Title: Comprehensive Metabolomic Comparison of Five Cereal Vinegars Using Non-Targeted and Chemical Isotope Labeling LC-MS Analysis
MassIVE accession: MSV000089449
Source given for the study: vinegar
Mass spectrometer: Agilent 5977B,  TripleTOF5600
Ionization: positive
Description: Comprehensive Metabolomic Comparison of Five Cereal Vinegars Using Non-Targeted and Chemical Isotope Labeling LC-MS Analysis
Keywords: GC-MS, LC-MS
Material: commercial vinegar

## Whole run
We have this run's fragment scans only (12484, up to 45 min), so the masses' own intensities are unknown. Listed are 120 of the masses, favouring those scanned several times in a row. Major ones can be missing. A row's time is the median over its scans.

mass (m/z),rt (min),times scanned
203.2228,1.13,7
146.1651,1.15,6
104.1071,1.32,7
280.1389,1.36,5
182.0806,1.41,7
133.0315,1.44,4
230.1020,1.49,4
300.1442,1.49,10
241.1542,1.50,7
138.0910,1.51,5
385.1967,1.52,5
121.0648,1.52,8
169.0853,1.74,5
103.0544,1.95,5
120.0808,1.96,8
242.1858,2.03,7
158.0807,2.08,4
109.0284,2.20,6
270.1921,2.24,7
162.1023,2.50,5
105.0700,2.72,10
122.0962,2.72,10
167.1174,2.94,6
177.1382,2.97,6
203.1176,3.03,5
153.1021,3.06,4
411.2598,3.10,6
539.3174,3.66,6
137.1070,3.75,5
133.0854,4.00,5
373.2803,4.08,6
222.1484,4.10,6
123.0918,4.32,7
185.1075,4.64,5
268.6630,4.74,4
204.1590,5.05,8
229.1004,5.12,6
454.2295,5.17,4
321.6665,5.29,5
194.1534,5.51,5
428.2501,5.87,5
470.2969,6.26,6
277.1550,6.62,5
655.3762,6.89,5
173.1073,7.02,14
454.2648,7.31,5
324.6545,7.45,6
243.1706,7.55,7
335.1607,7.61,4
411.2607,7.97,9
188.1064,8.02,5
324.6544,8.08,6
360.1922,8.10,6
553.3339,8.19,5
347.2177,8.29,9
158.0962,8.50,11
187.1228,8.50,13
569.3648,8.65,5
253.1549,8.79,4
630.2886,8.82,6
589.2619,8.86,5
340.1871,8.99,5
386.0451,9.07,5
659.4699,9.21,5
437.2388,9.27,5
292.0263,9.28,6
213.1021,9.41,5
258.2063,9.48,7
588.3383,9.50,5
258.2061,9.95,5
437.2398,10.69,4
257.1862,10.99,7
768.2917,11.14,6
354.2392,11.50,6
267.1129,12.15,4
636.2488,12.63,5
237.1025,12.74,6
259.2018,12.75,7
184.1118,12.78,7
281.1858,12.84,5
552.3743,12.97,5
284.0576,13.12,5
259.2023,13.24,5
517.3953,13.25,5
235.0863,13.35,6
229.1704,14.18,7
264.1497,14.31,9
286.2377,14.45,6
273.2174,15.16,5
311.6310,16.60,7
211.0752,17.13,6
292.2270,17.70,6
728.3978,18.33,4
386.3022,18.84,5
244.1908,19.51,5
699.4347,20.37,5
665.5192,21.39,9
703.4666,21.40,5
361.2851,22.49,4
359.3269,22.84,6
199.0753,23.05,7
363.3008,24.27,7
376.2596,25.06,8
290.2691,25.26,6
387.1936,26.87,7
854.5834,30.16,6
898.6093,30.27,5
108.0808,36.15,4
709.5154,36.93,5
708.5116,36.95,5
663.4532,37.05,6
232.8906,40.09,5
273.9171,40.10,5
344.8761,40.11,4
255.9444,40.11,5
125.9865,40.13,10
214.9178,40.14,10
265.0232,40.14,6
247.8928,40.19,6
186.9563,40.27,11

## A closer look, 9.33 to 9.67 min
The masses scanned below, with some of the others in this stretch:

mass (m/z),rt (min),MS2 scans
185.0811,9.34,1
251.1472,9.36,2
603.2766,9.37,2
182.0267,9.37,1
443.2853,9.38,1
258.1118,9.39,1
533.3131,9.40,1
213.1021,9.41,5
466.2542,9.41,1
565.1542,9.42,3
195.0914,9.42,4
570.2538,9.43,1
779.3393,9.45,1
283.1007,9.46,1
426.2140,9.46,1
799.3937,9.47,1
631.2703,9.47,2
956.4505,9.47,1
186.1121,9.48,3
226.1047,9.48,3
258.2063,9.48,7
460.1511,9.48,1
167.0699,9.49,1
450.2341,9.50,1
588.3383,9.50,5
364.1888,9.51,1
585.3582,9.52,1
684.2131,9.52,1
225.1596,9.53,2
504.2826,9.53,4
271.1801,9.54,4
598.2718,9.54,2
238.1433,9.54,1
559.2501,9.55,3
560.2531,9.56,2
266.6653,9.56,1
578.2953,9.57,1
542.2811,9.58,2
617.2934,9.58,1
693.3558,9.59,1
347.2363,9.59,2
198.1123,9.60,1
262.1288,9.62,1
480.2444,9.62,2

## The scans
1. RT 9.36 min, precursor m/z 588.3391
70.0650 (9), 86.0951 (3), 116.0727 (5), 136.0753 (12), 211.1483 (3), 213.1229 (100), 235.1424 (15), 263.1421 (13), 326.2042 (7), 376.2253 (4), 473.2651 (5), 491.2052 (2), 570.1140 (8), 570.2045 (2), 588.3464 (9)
C30H46N5O7+; most likely C30H45N5O7 as [M+H]+. No structure assigned. Confidence 0.98.
Peaks:
  70.0650 C4H8N+
  136.0753 C8H10NO+
  213.1229 C10H17N2O3+
  263.1421 C19H19O+
  326.2042 C11H28N5O6+
  473.2651 C26H37N2O6+
  588.3464 precursor
Ranked candidates for C30H45N5O7 [M+H]+:
  0.14 CCC(C)C(NC(=O)C(NC(=O)C(N)Cc1ccc(O)cc1)C(C)C)C(=O)N1CCCC1C(=O)N1CCCC1C(=O)O (in silico)
  0.07 CC(C)CC(NC(=O)C(NC(=O)C(N)Cc1ccc(O)cc1)C(C)C)C(=O)N1CCCC1C(=O)N1CCCC1C(=O)O (in silico)
  0.79 none of these

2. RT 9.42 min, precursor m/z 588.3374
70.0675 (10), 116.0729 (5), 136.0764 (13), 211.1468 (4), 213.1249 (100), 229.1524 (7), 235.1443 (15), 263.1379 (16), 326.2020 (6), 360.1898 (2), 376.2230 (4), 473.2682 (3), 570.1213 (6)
C30H46N5O7+; most likely C30H45N5O7 as [M+H]+. No structure assigned. Confidence 0.99.
Peaks:
  136.0764 C8H10NO+
  211.1468 C16H19+
  213.1249 C10H17N2O3+
  235.1443 C13H19N2O2+
  263.1379 C14H19N2O3+
  326.2020 C11H28N5O6+
Ranked candidates for C30H45N5O7 [M+H]+:
  0.14 CCC(C)C(NC(=O)C(NC(=O)C(N)Cc1ccc(O)cc1)C(C)C)C(=O)N1CCCC1C(=O)N1CCCC1C(=O)O (in silico)
  0.07 CC(C)CC(NC(=O)C(NC(=O)C(N)Cc1ccc(O)cc1)C(C)C)C(=O)N1CCCC1C(=O)N1CCCC1C(=O)O (in silico)
  0.79 none of these

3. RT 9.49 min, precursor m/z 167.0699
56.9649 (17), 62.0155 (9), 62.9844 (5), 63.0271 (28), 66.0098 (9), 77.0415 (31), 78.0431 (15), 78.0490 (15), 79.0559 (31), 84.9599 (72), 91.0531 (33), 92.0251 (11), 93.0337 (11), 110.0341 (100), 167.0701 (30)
C9H11O3+; most likely C9H10O3 as [M+H]+. No structure assigned. Some main peaks are unassigned, so the spectrum may be mixed.

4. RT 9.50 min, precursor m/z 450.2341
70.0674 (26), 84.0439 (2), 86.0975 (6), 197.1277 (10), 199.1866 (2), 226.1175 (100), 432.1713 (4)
Tentative composition C21H32N5O6+. Confidence 0.62.
Peaks:
  86.0975 C5H12N+
  197.1277 C10H17N2O2+
  226.1175 C10H16N3O3+

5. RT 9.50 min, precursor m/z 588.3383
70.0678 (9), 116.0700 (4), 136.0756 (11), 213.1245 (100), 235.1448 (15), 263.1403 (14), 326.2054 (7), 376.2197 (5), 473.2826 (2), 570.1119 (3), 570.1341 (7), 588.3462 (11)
C30H46N5O7+; most likely C30H45N5O7 as [M+H]+. No structure assigned. Confidence 0.99. Likely class: Polypeptides.
Peaks:
  116.0700 C5H10NO2+
  136.0756 C8H10NO+
  213.1245 C10H17N2O3+
  235.1448 C13H19N2O2+
  263.1403 C14H19N2O3+
  376.2197 C15H30N5O6+
  588.3462 precursor
Ranked candidates for C30H45N5O7 [M+H]+:
  0.14 CCC(C)C(NC(=O)C(NC(=O)C(N)Cc1ccc(O)cc1)C(C)C)C(=O)N1CCCC1C(=O)N1CCCC1C(=O)O (in silico)
  0.07 CC(C)CC(NC(=O)C(NC(=O)C(N)Cc1ccc(O)cc1)C(C)C)C(=O)N1CCCC1C(=O)N1CCCC1C(=O)O (in silico)
  0.79 none of these

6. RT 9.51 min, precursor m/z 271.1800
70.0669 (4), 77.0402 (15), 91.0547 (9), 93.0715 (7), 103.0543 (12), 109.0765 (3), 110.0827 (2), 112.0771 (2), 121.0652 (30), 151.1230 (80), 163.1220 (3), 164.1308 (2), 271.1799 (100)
Ion formula C17H23N2O+; adduct and structure open. Confidence 0.99.
Peaks:
  91.0547 C7H7+
  103.0543 C8H7+
  121.0652 C8H9O+
  151.1230 C9H15N2+
  163.1220 C10H15N2+
  271.1799 precursor

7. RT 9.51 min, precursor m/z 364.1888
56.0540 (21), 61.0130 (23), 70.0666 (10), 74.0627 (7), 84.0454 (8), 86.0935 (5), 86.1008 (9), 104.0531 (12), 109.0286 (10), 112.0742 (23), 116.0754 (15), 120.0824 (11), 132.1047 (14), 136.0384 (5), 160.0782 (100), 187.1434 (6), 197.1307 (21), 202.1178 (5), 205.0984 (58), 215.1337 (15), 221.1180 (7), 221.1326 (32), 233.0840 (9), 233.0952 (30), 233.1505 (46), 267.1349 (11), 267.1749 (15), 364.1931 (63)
Tentative composition C15H30N3O5S+. Confidence 0.57.
Peaks:
  84.0454 C4H6NO+
  104.0531 C4H10NS+
  109.0286 C6H5O2+
  136.0384 C7H6NO2+
  160.0782 C7H14NOS+
  187.1434 C9H19N2O2+
  202.1178 C8H16N3O3+
  221.1180 C13H17O3+
  221.1326 C9H21N2O2S+
  233.0840 C10H17O4S+
  233.0952 C9H17N2O3S+
  233.1505 C10H21N2O4+
  267.1349 C13H19N2O4+
  267.1749 C11H27N2O3S+
  364.1931 precursor
Ranked candidates for C15H29N3O5S [M+H]+:
  0.19 Met-Thr-Leu, CSCCC(N)C(=O)NC(C(=O)NC(CC(C)C)C(=O)O)C(C)O
  0.05 Met-Thr-Ile, CCC(C)C(NC(=O)C(NC(=O)C(N)CCSC)C(C)O)C(=O)O
  0.04 CSCCC(N)C(=O)NC(CCO)C(=O)NC(CC(C)C)C(=O)O (in silico)
  0.03 Thr-Met-Leu, CSCCC(NC(=O)C(N)C(C)O)C(=O)NC(CC(C)C)C(=O)O
  0.69 none of these

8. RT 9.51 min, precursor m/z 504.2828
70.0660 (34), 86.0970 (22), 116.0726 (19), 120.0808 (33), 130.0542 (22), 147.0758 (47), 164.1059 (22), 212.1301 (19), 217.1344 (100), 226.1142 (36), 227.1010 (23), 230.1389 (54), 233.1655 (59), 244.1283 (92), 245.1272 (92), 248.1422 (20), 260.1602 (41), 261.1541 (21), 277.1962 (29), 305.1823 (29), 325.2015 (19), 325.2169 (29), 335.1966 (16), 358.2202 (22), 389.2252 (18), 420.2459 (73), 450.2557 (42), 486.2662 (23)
Small ions: 147.0758 C5H11N2O3+, 120.0808 C8H10N+, 86.0970 C5H12N+, 70.0660 C4H8N+. No formula scored well. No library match.

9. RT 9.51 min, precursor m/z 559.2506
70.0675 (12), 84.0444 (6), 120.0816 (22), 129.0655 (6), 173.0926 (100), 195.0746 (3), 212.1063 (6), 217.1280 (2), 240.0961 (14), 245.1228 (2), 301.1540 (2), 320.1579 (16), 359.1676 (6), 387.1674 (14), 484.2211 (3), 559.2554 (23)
C26H35N6O8+; most likely C26H34N6O8 as [M+H]+. No structure assigned. Confidence 0.97.
Peaks:
  84.0444 C4H6NO+
  120.0816 C8H10N+
  129.0655 C5H9N2O2+
  173.0926 C7H13N2O3+
  212.1063 C14H14NO+
  387.1674 C19H23N4O5+
  559.2554 precursor
Ranked candidates for C26H34N6O8 [M+H]+:
  0.17 NC(=O)CCC(NC(=O)C1CCC(=O)N1)C(=O)NC(Cc1ccccc1)C(=O)N1CCCC1C(=O)NCC(=O)O (in silico)
  0.83 none of these

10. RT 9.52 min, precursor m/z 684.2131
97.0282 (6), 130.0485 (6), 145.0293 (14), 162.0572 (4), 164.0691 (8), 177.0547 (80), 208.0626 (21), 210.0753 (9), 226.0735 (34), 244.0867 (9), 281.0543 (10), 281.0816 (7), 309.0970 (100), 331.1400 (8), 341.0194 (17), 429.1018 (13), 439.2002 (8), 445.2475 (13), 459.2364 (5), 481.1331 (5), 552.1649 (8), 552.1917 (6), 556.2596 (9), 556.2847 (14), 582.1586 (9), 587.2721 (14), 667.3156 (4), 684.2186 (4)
Tentative composition C30H38NO17+. Confidence 0.81.
Peaks:
  97.0282 C5H5O2+
  145.0293 C9H5O2+
  177.0547 C10H9O3+
  210.0753 C10H12NO4+
  281.0543 C12H11NO7+•
  281.0816 C17H13O4+
  309.0970 C15H17O7+
  331.1400 C15H23O8+
  429.1018 C18H21O12+
  445.2475 C25H35NO6+•
  459.2364 C26H35O7+
  481.1331 C22H25O12+
  552.1917 C22H34NO15+
  582.1586 C29H28NO12+
  684.2186 precursor

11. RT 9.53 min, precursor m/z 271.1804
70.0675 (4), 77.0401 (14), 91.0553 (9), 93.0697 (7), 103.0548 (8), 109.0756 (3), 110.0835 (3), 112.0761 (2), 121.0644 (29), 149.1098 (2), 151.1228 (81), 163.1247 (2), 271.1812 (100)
Ion formula C17H23N2O+; adduct and structure open. Confidence 0.99.
Peaks:
  91.0553 C7H7+
  93.0697 C7H9+
  103.0548 C8H7+
  121.0644 C8H9O+
  151.1228 C9H15N2+
  271.1812 precursor

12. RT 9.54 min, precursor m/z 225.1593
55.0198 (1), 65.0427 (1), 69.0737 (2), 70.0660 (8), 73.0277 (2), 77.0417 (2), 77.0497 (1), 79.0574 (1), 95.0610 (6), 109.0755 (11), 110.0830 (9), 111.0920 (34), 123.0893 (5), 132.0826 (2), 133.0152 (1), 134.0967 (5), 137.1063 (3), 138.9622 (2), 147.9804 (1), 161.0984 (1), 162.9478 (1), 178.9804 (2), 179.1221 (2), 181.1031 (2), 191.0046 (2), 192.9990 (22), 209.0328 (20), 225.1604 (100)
Tentative composition C12H21N2O2+. The call may need more than this one scan. Confidence 0.84.
Peaks:
  70.0660 C4H8N+
  73.0277 C3H5O2+
  95.0610 C5H7N2+
  109.0755 C6H9N2+
  111.0920 C6H11N2+
  134.0967 C9H12N+
  137.1063 C8H13N2+
  225.1604 precursor

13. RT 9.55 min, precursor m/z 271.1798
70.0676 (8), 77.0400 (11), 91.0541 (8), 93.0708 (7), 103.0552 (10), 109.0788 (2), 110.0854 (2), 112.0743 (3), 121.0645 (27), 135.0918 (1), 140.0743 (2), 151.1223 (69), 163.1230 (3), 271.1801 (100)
Ion formula C17H23N2O+; adduct and structure open. Confidence 0.99.
Peaks:
  91.0541 C7H7+
  93.0708 C7H9+
  103.0552 C8H7+
  121.0645 C8H9O+
  151.1223 C9H15N2+
  163.1230 C10H15N2+
  271.1801 precursor

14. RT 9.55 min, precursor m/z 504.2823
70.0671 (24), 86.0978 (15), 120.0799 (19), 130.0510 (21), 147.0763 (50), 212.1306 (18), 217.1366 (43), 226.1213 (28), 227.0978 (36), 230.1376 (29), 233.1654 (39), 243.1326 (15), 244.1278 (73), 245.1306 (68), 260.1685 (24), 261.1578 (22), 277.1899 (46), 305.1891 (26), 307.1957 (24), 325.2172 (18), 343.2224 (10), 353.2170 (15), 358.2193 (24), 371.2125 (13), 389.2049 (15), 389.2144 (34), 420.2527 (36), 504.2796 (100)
Tentative composition C25H38N5O6+. This scan alone may not settle the call. Confidence 0.89.
Peaks:
  120.0799 C8H10N+
  130.0510 C5H8NO3+
  147.0763 C5H11N2O3+
  212.1306 C14H16N2+•
  227.0978 C5H15N4O6+
  230.1376 C11H20NO4+
  233.1654 C14H21N2O+
  244.1278 C10H18N3O4+
  277.1899 C16H25N2O2+
  305.1891 C22H25O+
  307.1957 C12H27N4O5+
  325.2172 C22H29O2+
  343.2224 C17H31N2O5+
  353.2170 C17H29N4O4+
  358.2193 C16H30N4O5+•
  371.2125 C23H25N5+•
  389.2049 C21H29N2O5+
  504.2796 precursor

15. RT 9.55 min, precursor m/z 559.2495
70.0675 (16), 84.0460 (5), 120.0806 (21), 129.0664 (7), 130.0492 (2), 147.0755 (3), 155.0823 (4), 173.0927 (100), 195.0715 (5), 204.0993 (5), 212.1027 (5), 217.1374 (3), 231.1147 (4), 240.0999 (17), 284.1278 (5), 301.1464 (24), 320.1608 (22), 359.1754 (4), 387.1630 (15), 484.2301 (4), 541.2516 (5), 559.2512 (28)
C26H35N6O8+; most likely C26H34N6O8 as [M+H]+. No structure assigned. Confidence 0.91. Likely class: Polypeptides. This scan alone may not settle the call.
Peaks:
  120.0806 C8H10N+
  129.0664 C5H9N2O2+
  173.0927 C7H13N2O3+
  195.0715 C4H11N4O5+
  212.1027 C9H14N3O3+
  284.1278 C17H18NO3+
  320.1608 C16H22N3O4+
  387.1630 C14H23N6O7+
  559.2512 precursor
Ranked candidates for C26H34N6O8 [M+H]+:
  0.16 NC(=O)CCC(NC(=O)C1CCC(=O)N1)C(=O)NC(Cc1ccccc1)C(=O)N1CCCC1C(=O)NCC(=O)O (in silico)
  0.84 none of these

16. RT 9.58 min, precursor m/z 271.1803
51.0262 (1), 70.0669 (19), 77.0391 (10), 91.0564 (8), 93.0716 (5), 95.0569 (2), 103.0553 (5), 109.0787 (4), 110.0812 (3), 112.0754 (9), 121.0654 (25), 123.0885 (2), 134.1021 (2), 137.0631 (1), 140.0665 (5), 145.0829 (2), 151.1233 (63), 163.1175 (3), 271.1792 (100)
Small ions: 151.1233 C9H15N2+, 121.0654 C8H9O+, 103.0553 C8H7+, 77.0391 C6H5+. No formula scored well. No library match.

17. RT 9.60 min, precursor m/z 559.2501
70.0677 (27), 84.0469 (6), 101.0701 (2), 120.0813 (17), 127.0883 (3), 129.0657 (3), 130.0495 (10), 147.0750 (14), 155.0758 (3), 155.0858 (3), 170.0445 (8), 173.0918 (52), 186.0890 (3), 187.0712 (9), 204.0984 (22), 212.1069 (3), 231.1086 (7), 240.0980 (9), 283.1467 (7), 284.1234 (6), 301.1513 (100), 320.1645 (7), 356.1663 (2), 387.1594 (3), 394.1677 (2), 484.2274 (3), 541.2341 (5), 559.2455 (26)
C26H35N6O8+; most likely C26H34N6O8 as [M+H]+. No structure assigned. This scan alone may not settle the call. Confidence 0.89.
Peaks:
  120.0813 C8H10N+
  130.0495 C5H8NO3+
  170.0445 C7H8NO4+
  173.0918 C7H13N2O3+
  187.0712 C7H11N2O4+
  204.0984 C7H14N3O4+
  231.1086 C8H15N4O4+
  240.0980 C10H14N3O4+
  283.1467 C22H19+
  284.1234 C12H18N3O5+
  301.1513 C12H21N4O5+
  320.1645 C21H22NO2+
  559.2455 precursor
Ranked candidates for C26H34N6O8 [M+H]+:
  0.14 NC(=O)CCC(NC(=O)C1CCC(=O)N1)C(=O)NC(Cc1ccccc1)C(=O)N1CCCC1C(=O)NCC(=O)O (in silico)
  0.86 none of these

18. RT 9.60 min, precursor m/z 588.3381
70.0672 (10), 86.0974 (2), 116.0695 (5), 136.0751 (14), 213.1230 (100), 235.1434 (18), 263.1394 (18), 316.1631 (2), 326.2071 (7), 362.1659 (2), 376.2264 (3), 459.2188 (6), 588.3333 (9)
C30H46N5O7+; most likely C30H45N5O7 as [M+H]+. No structure assigned. Confidence 0.99.
Peaks:
  136.0751 C8H10NO+
  213.1230 C10H17N2O3+
  235.1434 C13H19N2O2+
  263.1394 C14H19N2O3+
  326.2071 C16H28N3O4+
  588.3333 precursor
Ranked candidates for C30H45N5O7 [M+H]+:
  0.14 CCC(C)C(NC(=O)C(NC(=O)C(N)Cc1ccc(O)cc1)C(C)C)C(=O)N1CCCC1C(=O)N1CCCC1C(=O)O (in silico)
  0.07 CC(C)CC(NC(=O)C(NC(=O)C(N)Cc1ccc(O)cc1)C(C)C)C(=O)N1CCCC1C(=O)N1CCCC1C(=O)O (in silico)
  0.79 none of these

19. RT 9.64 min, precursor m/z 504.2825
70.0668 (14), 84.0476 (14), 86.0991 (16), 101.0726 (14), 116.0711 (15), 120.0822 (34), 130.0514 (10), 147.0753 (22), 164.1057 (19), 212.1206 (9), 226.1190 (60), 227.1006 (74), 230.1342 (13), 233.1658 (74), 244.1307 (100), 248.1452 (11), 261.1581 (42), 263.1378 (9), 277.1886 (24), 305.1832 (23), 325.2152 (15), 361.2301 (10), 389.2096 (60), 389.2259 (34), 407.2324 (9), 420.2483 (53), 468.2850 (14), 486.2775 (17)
Tentative composition C25H38N5O6+. Confidence 0.59.
Peaks:
  116.0711 C5H10NO2+
  164.1057 C8H12N4+•
  226.1190 C10H16N3O3+
  227.1006 C8H13N5O3+•
  233.1658 C14H21N2O+
  248.1452 C18H18N+
  305.1832 C12H25N4O5+
  325.2152 C22H29O2+
  361.2301 C24H29N2O+
  389.2259 C16H31N5O6+•
  420.2483 C22H34N3O5+

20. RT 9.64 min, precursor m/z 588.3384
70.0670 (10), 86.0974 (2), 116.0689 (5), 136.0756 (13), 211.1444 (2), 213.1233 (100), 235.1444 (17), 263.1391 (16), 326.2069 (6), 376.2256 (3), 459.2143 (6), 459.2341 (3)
C30H46N5O7+; most likely C30H45N5O7 as [M+H]+. No structure assigned. Confidence 0.99. Likely class: Polypeptides.
Peaks:
  136.0756 C8H10NO+
  213.1233 C10H17N2O3+
  235.1444 C13H19N2O2+
  263.1391 C14H19N2O3+
  326.2069 C16H28N3O4+
  459.2143 C24H31N2O7+
Ranked candidates for C30H45N5O7 [M+H]+:
  0.14 CCC(C)C(NC(=O)C(NC(=O)C(N)Cc1ccc(O)cc1)C(C)C)C(=O)N1CCCC1C(=O)N1CCCC1C(=O)O (in silico)
  0.07 CC(C)CC(NC(=O)C(NC(=O)C(N)Cc1ccc(O)cc1)C(C)C)C(=O)N1CCCC1C(=O)N1CCCC1C(=O)O (in silico)
  0.79 none of these

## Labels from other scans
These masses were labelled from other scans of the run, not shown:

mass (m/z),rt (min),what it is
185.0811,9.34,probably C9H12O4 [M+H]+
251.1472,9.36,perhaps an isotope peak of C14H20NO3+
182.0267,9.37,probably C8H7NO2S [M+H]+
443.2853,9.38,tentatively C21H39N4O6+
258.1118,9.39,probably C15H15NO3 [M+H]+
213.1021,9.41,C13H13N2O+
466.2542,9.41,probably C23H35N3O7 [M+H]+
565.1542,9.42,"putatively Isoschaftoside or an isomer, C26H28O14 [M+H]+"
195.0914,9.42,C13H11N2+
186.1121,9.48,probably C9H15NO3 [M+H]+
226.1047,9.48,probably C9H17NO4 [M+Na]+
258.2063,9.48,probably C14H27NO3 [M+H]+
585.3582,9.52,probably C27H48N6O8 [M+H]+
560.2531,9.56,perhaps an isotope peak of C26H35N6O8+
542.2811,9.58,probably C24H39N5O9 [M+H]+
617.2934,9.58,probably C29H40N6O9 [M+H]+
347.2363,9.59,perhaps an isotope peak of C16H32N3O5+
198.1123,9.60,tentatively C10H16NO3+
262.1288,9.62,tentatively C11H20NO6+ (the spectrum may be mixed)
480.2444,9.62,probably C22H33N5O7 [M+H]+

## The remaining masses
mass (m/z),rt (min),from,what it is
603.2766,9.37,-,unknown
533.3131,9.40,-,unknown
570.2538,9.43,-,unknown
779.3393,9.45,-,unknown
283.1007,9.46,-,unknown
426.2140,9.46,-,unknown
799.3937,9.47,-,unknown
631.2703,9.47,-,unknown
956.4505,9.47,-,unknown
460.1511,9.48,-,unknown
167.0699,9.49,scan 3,probably C9H10O3 [M+H]+ (the spectrum may be mixed)
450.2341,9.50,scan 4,tentatively C21H32N5O6+
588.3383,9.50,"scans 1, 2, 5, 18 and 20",probably C30H45N5O7 [M+H]+
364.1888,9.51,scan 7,tentatively C15H30N3O5S+
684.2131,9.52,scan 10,tentatively C30H38NO17+
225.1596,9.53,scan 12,tentatively C12H21N2O2+
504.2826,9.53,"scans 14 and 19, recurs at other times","tentatively C25H38N5O6+ (perhaps background, or a peak's tail)"
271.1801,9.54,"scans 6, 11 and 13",C17H23N2O+
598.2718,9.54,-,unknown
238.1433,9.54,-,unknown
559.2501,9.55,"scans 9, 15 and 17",probably C26H34N6O8 [M+H]+
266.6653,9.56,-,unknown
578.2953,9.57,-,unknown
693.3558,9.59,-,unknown